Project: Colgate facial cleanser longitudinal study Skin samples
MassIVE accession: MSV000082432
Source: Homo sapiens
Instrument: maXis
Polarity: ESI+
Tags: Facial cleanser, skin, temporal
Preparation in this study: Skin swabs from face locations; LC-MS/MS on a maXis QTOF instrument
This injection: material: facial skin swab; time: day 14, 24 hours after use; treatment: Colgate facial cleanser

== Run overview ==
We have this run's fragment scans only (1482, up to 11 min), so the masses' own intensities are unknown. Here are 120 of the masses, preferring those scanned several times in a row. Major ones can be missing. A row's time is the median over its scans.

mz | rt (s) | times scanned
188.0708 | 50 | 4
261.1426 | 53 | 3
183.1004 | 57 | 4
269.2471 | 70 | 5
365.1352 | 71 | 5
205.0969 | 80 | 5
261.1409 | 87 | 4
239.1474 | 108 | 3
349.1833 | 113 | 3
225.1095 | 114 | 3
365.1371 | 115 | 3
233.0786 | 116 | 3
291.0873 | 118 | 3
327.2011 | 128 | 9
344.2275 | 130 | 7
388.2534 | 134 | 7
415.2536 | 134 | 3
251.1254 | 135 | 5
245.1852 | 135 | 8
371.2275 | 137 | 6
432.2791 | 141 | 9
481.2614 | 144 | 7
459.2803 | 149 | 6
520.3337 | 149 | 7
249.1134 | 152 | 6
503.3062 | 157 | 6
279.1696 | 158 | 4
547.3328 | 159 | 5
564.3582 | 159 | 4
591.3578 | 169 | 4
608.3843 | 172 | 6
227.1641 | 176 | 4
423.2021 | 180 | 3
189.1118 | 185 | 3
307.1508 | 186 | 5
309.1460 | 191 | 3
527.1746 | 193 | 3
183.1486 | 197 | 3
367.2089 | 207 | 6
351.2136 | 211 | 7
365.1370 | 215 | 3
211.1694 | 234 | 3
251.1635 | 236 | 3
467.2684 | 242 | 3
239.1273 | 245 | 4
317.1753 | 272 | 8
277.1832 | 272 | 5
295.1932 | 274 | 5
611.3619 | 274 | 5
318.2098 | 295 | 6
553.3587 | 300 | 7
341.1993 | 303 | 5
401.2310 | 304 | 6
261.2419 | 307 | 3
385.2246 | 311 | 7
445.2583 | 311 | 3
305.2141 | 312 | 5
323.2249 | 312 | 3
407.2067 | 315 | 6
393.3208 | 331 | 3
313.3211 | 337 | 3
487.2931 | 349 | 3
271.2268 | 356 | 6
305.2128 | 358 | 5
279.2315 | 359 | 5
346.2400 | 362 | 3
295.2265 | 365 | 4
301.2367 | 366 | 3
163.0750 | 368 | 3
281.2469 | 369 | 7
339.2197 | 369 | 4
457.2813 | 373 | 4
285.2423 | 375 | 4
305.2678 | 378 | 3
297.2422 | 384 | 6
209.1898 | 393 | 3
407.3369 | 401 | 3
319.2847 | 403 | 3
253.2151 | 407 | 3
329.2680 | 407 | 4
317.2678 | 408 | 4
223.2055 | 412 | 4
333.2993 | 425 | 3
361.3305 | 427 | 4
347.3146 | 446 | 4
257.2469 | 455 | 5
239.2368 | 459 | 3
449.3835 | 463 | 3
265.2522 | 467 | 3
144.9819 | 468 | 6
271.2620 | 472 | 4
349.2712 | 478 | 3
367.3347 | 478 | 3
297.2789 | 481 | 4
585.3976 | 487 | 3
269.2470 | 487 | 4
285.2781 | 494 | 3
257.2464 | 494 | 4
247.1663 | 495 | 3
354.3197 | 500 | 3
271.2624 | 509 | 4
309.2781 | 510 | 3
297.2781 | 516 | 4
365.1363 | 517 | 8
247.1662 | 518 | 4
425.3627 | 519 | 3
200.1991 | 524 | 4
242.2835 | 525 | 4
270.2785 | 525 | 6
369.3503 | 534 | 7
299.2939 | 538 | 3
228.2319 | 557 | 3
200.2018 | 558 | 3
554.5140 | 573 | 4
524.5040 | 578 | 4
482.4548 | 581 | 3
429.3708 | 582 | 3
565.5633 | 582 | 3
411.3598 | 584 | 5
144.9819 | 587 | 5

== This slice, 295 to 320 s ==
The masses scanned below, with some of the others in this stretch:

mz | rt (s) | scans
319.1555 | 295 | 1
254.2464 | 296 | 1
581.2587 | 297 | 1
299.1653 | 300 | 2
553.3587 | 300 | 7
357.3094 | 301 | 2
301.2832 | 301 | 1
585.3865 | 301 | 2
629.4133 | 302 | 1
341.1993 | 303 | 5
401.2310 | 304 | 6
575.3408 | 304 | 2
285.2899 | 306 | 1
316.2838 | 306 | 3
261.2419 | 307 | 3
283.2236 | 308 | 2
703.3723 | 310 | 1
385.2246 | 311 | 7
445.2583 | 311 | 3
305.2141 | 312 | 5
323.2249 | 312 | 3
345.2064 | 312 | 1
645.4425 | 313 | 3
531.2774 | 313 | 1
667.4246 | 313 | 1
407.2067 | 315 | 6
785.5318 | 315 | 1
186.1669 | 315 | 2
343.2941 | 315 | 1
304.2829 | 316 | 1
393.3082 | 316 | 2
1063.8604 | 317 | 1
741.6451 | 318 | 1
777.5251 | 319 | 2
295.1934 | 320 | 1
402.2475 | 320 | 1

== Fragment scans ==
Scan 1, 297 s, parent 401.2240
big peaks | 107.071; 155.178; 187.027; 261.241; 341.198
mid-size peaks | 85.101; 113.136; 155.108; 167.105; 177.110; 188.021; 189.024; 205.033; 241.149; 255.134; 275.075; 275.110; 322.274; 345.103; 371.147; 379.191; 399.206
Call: Low-mass fragments fit 85.101 C6H13+. No confident formula. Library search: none.

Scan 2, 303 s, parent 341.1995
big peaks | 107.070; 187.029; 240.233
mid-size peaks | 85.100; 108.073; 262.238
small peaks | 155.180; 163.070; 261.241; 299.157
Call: Tentatively 2-(2-undecoxyethoxy)ethyl hydrogen sulfate, CCCCCCCCCCCOCCOCCOS(=O)(=O)O or a related isomer (C15H32O6S, [M+H]+). Class: Organic sulfuric acids and derivatives. A better scan would help confirm this.
Assigned peaks: m/z 107.070 C4H11O3+; m/z 155.180 C11H23+ (C4H10O6S lost); m/z 261.241 C15H33O3+ (SO3 lost)

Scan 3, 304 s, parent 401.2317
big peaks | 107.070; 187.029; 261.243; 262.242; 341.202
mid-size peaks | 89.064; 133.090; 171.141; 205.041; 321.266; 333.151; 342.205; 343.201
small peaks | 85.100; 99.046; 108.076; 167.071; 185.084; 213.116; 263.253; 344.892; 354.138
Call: Tentative composition C24H33O5+. A better scan would help confirm this. Some main peaks are unassigned, so the spectrum may be mixed.

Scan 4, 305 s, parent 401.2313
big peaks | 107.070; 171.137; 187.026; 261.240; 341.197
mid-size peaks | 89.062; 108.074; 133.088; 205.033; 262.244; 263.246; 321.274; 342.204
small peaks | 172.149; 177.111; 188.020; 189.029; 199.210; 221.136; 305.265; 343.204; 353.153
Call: Tentative composition C24H33O5+. A better scan would help confirm this. Some main peaks are unassigned, so the spectrum may be mixed.

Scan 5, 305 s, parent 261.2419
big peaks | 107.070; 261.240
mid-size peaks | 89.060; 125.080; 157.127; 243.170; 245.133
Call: Tentatively 2-(2-undecoxyethoxy)ethanol, CCCCCCCCCCCOCCOCCO or a related isomer (C15H32O3, [M+H]+). Class: Organooxygen compounds.
Candidates for C15H32O3 [M+H]+, with the chance of each: 2-(2-undecoxyethoxy)ethanol, CCCCCCCCCCCOCCOCCO: 0.28; not listed: 0.72
Assigned peaks: m/z 107.070 C4H11O3+ (C11H22 lost); m/z 261.240 C15H33O3+ precursor

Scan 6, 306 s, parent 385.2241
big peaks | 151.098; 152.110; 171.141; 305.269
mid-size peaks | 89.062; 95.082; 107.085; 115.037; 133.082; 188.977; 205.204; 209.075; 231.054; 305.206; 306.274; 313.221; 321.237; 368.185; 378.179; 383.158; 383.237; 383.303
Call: Tentative composition C17H37O7S+. A better scan would help confirm this.

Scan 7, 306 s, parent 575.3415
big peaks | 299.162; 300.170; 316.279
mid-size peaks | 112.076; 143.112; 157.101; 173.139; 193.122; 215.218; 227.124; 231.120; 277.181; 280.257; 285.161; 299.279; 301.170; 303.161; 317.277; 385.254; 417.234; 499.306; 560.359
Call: Composition C29H51O11+; not identified further. Class: Glycerolipids. A better scan would help confirm this.
Assigned peaks: m/z 157.101 C12H13+; m/z 193.122 C12H17O2+; m/z 277.181 C17H25O3+; m/z 285.161 C22H21+; m/z 299.162 C19H23O3+; m/z 303.161 C18H23O4+; m/z 417.234 C17H37O11+ (C12H14 lost)

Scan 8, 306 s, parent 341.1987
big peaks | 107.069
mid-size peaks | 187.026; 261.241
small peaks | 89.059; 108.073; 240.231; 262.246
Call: Tentatively 2-(2-undecoxyethoxy)ethyl hydrogen sulfate, CCCCCCCCCCCOCCOCCOS(=O)(=O)O or a related isomer (C15H32O6S, [M+H]+). Class: Organic sulfuric acids and derivatives.
Assigned peaks: m/z 89.059 C4H9O2+; m/z 107.069 C4H11O3+; m/z 187.026 C4H11O6S+ (C11H22 lost); m/z 261.241 C15H33O3+ (SO3 lost)

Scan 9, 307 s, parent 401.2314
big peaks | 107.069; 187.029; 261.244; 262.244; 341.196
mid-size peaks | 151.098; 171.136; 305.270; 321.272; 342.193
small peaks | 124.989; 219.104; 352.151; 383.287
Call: Tentative composition C24H33O5+. A better scan would help confirm this. Some main peaks are unassigned, so the spectrum may be mixed.

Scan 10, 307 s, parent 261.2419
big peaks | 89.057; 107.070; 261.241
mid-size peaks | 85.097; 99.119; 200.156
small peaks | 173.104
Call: Ion C15H33O3+, likely [M+H]+ of C15H32O3; structure open. Class: Organooxygen compounds. A better scan would help confirm this.
Candidates for C15H32O3 [M+H]+, with the chance of each: 2-(2-undecoxyethoxy)ethanol, CCCCCCCCCCCOCCOCCO: 0.42; not listed: 0.58
Assigned peaks: m/z 107.070 C4H11O3+ (C11H22 lost); m/z 261.241 C15H33O3+ precursor

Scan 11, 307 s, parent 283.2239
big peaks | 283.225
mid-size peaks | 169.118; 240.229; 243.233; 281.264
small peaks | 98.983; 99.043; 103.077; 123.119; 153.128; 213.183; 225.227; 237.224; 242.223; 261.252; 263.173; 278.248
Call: Elutes with scan 5, and together they fit one molecule, C15H32O3, as [M+H]+ there and [M+Na]+ here. The ion is then C15H32NaO3+.

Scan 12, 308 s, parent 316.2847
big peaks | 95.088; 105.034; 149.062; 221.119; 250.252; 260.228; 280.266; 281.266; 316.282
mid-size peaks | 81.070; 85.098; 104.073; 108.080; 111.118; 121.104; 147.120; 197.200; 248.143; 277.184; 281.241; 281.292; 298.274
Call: Tentative composition C18H38NO3+. Some main peaks are unassigned, so the spectrum may be mixed.

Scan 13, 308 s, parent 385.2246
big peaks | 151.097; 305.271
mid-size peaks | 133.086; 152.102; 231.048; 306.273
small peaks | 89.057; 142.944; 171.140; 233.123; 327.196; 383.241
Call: Tentatively 2-[2-(2-undecoxyethoxy)ethoxy]ethyl hydrogen sulfate, CCCCCCCCCCCOCCOCCOCCOS(=O)(=O)O or a related isomer (C17H36O7S, [M+H]+). Class: Organic sulfuric acids and derivatives. A better scan would help confirm this.
Assigned peaks: m/z 133.086 C6H13O3+; m/z 151.097 C6H15O4+

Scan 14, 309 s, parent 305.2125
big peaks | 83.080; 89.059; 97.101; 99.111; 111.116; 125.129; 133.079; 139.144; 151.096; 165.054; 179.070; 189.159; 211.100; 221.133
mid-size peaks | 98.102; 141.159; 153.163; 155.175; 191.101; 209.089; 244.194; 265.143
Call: Tentative composition C19H29O3+. A better scan would help confirm this. Some main peaks are unassigned, so the spectrum may be mixed.

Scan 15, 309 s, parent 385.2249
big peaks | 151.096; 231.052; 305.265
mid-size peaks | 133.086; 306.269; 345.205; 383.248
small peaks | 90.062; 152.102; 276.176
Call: Tentatively 2-[2-(2-undecoxyethoxy)ethoxy]ethyl hydrogen sulfate, CCCCCCCCCCCOCCOCCOCCOS(=O)(=O)O or a related isomer (C17H36O7S, [M+H]+). Class: Organic sulfuric acids and derivatives.
Assigned peaks: m/z 133.086 C6H13O3+; m/z 151.096 C6H15O4+; m/z 231.052 C6H15O7S+ (C11H22 lost)

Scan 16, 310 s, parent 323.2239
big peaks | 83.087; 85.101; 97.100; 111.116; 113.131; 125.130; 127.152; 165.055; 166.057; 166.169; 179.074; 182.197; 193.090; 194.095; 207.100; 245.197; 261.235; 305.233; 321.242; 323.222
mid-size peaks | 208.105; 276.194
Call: Tentative composition C19H31O4+. This spectrum alone may not be enough to confirm it. Some main peaks are unassigned, so the spectrum may be mixed.

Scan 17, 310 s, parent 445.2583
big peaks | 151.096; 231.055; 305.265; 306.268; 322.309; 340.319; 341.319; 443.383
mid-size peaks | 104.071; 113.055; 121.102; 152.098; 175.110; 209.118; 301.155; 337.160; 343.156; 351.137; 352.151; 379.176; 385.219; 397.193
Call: Low-mass fragments fit 121.102 C9H13+, 104.071 C4H10NO2+. No confident formula. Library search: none.

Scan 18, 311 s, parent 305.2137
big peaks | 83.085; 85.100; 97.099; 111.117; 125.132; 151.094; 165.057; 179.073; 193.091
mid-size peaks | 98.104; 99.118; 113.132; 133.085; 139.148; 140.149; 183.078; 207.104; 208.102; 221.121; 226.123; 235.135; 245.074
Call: Tentative composition C16H33O3S+.
Candidates for C16H32O3S [M+H]+, with the chance of each: hexadec-7-ene-1-sulfonic acid, CCCCCCCCC=CCCCCCCS(=O)(=O)O: 0.46; not listed: 0.54
Assigned peaks: m/z 83.085 C6H11+; m/z 99.118 C7H15+; m/z 111.117 C8H15+ (C8H18O3S lost); m/z 113.132 C8H17+ (C8H16O3S lost); m/z 125.132 C9H17+ (C7H16O3S lost); m/z 139.148 C10H19+ (C6H14O3S lost); m/z 165.057 C6H13O3S+ (C10H20 lost); m/z 179.073 C7H15O3S+ (C9H18 lost); m/z 207.104 C9H19O3S+ (C7H14 lost); m/z 221.121 C10H21O3S+ (C6H12 lost); m/z 235.135 C11H23O3S+ (C5H10 lost)

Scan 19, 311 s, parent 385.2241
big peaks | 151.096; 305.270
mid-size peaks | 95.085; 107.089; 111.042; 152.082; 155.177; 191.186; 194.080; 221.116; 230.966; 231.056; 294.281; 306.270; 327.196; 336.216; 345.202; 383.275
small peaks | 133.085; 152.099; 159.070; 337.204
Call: Tentatively 2-[2-(2-undecoxyethoxy)ethoxy]ethyl hydrogen sulfate, CCCCCCCCCCCOCCOCCOCCOS(=O)(=O)O or a related isomer (C17H36O7S, [M+H]+). Class: Organic sulfuric acids and derivatives. A better scan would help confirm this.
Assigned peaks: m/z 95.085 C7H11+; m/z 133.085 C6H13O3+; m/z 151.096 C6H15O4+; m/z 305.270 C17H37O4+ (SO3 lost); m/z 337.204 C16H33O5S+ (CH4O2 lost)

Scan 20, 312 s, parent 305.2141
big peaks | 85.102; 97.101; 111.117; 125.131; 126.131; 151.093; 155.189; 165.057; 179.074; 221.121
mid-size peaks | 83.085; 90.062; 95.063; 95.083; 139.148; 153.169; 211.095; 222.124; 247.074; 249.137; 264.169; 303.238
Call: Tentative composition C16H33O3S+. A better scan would help confirm this.
Candidates for C16H32O3S [M+H]+, with the chance of each: hexadec-7-ene-1-sulfonic acid, CCCCCCCCC=CCCCCCCS(=O)(=O)O: 0.33; not listed: 0.67
Assigned peaks: m/z 83.085 C6H11+; m/z 85.102 C6H13+; m/z 97.101 C7H13+; m/z 111.117 C8H15+ (C8H18O3S lost); m/z 125.131 C9H17+ (C7H16O3S lost); m/z 139.148 C10H19+ (C6H14O3S lost); m/z 165.057 C6H13O3S+ (C10H20 lost); m/z 179.074 C7H15O3S+ (C9H18 lost); m/z 221.121 C10H21O3S+ (C6H12 lost)

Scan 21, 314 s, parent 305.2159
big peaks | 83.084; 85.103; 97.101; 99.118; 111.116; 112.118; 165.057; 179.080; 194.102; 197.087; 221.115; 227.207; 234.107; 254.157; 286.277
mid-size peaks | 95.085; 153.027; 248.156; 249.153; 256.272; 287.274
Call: Tentative composition C16H33O3S+. A better scan would help confirm this.

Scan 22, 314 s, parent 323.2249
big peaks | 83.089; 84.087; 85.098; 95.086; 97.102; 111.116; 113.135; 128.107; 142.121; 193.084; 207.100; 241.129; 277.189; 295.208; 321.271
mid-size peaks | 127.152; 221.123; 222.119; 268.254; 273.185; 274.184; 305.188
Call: Low-mass fragments fit 111.116 C8H15+, 97.102 C7H13+, 95.086 C7H11+. No confident formula. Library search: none.

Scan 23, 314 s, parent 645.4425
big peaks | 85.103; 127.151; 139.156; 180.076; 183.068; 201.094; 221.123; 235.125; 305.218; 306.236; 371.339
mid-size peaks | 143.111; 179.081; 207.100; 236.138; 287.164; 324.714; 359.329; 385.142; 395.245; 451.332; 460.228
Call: Composition C32H69O8S2+; not identified further. A better scan would help confirm this. Some main peaks are unassigned, so the spectrum may be mixed.

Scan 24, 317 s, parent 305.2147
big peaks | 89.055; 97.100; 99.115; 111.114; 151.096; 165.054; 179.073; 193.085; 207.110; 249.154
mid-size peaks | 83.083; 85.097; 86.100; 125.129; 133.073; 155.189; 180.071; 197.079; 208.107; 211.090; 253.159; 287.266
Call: Tentative composition C16H33O3S+. A better scan would help confirm this. Some main peaks are unassigned, so the spectrum may be mixed.

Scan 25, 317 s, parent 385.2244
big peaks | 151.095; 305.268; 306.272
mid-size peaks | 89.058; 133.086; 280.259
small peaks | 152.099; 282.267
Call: Tentatively 2-[2-(2-undecoxyethoxy)ethoxy]ethyl hydrogen sulfate, CCCCCCCCCCCOCCOCCOCCOS(=O)(=O)O or a related isomer (C17H36O7S, [M+H]+). A better scan would help confirm this.
Assigned peaks: m/z 89.058 C4H9O2+; m/z 133.086 C6H13O3+; m/z 305.268 C17H37O4+ (SO3 lost)

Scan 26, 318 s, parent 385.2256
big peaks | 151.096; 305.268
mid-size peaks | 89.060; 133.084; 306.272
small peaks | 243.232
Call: Tentatively 2-[2-(2-undecoxyethoxy)ethoxy]ethyl hydrogen sulfate, CCCCCCCCCCCOCCOCCOCCOS(=O)(=O)O or a related isomer (C17H36O7S, [M+H]+).
Assigned peaks: m/z 89.060 C4H9O2+; m/z 151.096 C6H15O4+; m/z 305.268 C17H37O4+ (SO3 lost)

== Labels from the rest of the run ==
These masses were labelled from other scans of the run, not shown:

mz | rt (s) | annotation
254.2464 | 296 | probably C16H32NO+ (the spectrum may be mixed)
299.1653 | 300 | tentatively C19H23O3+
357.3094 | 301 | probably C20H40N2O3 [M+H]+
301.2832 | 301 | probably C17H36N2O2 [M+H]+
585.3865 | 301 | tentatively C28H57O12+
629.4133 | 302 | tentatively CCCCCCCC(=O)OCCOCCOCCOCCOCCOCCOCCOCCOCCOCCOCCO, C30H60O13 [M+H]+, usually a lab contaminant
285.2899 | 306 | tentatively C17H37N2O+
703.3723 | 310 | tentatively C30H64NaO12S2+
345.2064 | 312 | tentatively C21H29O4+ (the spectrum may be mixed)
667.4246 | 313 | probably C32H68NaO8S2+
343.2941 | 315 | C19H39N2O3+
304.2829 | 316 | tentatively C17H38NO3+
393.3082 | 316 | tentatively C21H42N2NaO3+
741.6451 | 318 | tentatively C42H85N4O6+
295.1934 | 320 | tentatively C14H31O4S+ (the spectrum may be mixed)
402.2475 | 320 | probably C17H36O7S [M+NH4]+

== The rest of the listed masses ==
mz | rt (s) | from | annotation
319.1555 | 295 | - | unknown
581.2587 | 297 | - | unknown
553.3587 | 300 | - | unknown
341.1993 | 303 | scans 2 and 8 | tentatively 2-(2-undecoxyethoxy)ethyl hydrogen sulfate or an isomer, C15H32O6S [M+H]+, usually a lab contaminant
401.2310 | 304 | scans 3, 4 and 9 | tentatively C24H33O5+ (the spectrum may be mixed)
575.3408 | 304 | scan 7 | probably C29H51O11+
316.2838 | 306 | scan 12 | tentatively C18H38NO3+ (the spectrum may be mixed)
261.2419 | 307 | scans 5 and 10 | tentatively 2-(2-undecoxyethoxy)ethanol or an isomer, C15H32O3 [M+H]+, usually a lab contaminant
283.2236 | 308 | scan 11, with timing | probably [M+Na]+ of the molecule that gives 261.2419 (tentatively 2-(2-undecoxyethoxy)ethanol or an isomer), usually a lab contaminant
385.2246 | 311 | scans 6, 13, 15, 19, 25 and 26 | tentatively 2-[2-(2-undecoxyethoxy)ethoxy]ethyl hydrogen sulfate or an isomer, C17H36O7S [M+H]+, usually a lab contaminant
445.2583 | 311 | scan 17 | unknown
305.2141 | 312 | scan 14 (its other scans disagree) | tentatively C19H29O3+ (the spectrum may be mixed)
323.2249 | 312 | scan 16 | tentatively C19H31O4+ (the spectrum may be mixed)
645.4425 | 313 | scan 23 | probably C32H69O8S2+ (the spectrum may be mixed)
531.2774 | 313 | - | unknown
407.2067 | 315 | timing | probably [M+Na]+ of the molecule that gives 385.2246 (C17H36O7S), usually a lab contaminant
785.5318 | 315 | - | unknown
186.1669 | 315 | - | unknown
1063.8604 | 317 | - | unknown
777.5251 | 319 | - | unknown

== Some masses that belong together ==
- At 307 s, 2 masses probably come from one molecule, tentatively 2-(2-undecoxyethoxy)ethanol or an isomer (C15H32O3), usually a lab contaminant: 261.2419 [M+H]+ and 283.2236 [M+Na]+.
- At 311 s, 2 masses probably come from one molecule, tentatively 2-[2-(2-undecoxyethoxy)ethoxy]ethyl hydrogen sulfate or an isomer (C17H36O7S), usually a lab contaminant: 385.2246 [M+H]+ and 407.2067 [M+Na]+.